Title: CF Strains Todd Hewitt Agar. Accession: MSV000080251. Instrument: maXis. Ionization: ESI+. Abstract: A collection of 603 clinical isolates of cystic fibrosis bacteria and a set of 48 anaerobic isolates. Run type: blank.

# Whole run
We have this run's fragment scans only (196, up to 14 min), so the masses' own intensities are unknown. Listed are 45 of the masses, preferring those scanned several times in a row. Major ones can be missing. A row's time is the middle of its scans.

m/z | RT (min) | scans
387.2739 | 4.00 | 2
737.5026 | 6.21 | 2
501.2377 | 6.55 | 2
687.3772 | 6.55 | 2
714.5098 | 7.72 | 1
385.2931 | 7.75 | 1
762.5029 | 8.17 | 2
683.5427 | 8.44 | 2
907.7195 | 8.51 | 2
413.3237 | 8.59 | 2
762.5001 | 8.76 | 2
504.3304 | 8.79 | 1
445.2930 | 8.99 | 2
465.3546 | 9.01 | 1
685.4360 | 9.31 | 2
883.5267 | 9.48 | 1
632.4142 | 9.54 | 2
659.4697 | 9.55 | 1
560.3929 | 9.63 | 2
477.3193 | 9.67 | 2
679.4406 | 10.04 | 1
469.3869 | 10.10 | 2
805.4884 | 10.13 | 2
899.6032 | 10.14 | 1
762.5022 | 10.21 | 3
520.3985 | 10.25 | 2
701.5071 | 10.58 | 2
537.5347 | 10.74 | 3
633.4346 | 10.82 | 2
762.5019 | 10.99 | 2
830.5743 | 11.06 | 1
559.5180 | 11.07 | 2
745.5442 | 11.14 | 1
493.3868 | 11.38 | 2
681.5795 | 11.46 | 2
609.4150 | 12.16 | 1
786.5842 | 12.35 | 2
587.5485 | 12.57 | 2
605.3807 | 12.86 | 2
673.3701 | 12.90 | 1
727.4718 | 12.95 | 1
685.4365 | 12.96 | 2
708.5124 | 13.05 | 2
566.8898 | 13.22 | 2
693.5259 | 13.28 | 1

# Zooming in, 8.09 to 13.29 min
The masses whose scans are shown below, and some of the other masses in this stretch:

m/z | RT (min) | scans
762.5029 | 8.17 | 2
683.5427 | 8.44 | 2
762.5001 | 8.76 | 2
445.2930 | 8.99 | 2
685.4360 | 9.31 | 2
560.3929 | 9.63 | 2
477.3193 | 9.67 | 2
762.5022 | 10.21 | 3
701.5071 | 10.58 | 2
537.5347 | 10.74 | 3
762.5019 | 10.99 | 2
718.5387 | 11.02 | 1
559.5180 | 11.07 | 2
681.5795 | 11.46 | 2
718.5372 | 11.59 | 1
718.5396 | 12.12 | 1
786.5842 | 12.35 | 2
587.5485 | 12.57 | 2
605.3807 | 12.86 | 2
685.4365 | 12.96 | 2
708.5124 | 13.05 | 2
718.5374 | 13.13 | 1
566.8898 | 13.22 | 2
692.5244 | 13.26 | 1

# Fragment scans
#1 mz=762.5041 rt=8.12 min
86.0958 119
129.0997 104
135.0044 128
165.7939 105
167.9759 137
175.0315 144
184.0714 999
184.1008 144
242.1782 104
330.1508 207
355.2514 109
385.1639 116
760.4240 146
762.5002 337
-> Level 4: C43H73NO8P+.
Peak assignments: 86.0958 C5H12N+; 184.0714 C5H15NO4P+; 762.5002 C43H73NO8P+ (precursor)

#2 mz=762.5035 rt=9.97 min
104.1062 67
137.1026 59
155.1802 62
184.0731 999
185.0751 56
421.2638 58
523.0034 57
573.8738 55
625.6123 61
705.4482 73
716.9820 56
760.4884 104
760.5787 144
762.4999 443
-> Formula only (level 4): ion C43H73NO8P+; adduct uncertain.
Peak assignments: 104.1062 C5H14NO+; 155.1802 C11H23+; 184.0731 C5H15NO4P+; 705.4482 C40H66O8P+ (loss of C3H7N); 762.4999 C43H73NO8P+ (precursor)

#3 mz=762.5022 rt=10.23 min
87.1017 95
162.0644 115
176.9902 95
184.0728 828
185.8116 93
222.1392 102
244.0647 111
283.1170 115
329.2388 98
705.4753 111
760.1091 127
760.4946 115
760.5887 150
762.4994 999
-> Formula only (level 4): ion C43H73NO8P+; adduct uncertain.
Peak assignments: 184.0728 C5H15NO4P+; 762.4994 C43H73NO8P+ (precursor)

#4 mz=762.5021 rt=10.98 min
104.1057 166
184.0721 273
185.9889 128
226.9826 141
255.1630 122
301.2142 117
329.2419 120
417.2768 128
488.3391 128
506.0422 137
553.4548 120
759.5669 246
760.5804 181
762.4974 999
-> Formula only (level 4): ion C43H73NO8P+; adduct uncertain.
Peak assignments: 104.1057 C5H14NO+; 184.0721 C5H15NO4P+; 301.2142 C20H29O2+; 762.4974 C43H73NO8P+ (precursor)

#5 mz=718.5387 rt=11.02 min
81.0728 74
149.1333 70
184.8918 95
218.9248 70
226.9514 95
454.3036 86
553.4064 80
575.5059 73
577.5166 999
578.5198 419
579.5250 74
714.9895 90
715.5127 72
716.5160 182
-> PE 34:1, C39H76NO8P, [M+H]+; phosphatidylethanolamine by its class-specific fragments.
Peak assignments: 149.1333 C11H17+; 575.5059 C37H67O4+; 577.5166 C37H69O4+ (loss of C2H8NO4P)

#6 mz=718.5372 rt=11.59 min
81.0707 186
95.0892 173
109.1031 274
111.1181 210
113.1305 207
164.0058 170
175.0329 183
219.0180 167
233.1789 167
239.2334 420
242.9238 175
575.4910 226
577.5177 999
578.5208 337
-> PE 34:1, C39H76NO8P, [M+H]+; phosphatidylethanolamine by its class-specific fragments. Only the total of carbons and double bonds is known.
Peak assignments: 81.0707 C6H9+; 219.0180 C11H8O3P+; 577.5177 C37H69O4+ (loss of C2H8NO4P)

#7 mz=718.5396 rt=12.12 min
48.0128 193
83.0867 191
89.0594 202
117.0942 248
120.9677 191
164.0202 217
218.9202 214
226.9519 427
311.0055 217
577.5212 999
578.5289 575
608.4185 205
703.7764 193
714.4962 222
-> phosphatidylethanolamine; PE 34:1; C39H76NO8P; [M+H]+.
Peak assignments: 120.9677 C2H2O4P+; 577.5212 C37H69O4+ (loss of C2H8NO4P); 578.5289 C33H73NO4P+ (loss of C6H4O4)

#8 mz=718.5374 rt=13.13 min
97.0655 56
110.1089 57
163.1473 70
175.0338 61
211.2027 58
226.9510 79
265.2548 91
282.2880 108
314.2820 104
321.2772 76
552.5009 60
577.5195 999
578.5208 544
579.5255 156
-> [M+H]+ of PE 34:1, C39H76NO8P (rule-based lipid annotation). Sum composition; the individual chains are not resolved.
Peak assignments: 97.0655 C6H9O+; 163.1473 C12H19+; 314.2820 C22H36N+; 321.2772 C21H37O2+; 577.5195 C37H69O4+ (loss of C2H8NO4P); 578.5208 C33H73NO4P+ (loss of C6H4O4)

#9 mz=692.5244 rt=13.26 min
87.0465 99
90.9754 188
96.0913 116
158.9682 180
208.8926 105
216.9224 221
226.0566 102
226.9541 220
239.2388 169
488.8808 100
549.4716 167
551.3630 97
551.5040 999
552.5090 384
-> Level 3: PE 32:0 | C37H74NO8P | [M+H]+. Sum composition; the individual chains are not resolved.
Peak assignments: 158.9682 CH4O7P+; 551.5040 C35H67O4+ (loss of C2H8NO4P)

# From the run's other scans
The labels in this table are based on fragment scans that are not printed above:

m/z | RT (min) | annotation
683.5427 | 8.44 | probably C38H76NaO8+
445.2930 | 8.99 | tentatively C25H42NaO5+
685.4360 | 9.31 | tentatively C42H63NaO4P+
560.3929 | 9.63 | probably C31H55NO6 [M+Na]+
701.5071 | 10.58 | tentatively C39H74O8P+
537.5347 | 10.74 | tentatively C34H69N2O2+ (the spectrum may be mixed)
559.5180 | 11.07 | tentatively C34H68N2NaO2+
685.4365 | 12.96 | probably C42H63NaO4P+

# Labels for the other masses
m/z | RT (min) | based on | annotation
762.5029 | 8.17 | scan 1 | C43H73NO8P+
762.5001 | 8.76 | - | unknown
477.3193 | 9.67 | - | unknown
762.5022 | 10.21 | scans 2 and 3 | C43H73NO8P+
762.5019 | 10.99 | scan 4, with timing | C43H73NO8P+, though it may just be [M+2Na-H]+ of the molecule that gives 718.5387 (PE 34:1)
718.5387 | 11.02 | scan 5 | PE 34:1, C39H76NO8P [M+H]+
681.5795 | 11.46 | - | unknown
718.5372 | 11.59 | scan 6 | PE 34:1, C39H76NO8P [M+H]+
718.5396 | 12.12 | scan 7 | PE 34:1, C39H76NO8P [M+H]+
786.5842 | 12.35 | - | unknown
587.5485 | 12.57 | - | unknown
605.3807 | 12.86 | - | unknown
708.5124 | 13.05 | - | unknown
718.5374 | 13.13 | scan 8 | PE 34:1, C39H76NO8P [M+H]+
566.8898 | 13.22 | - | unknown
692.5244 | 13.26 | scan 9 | PE 32:0, C37H74NO8P [M+H]+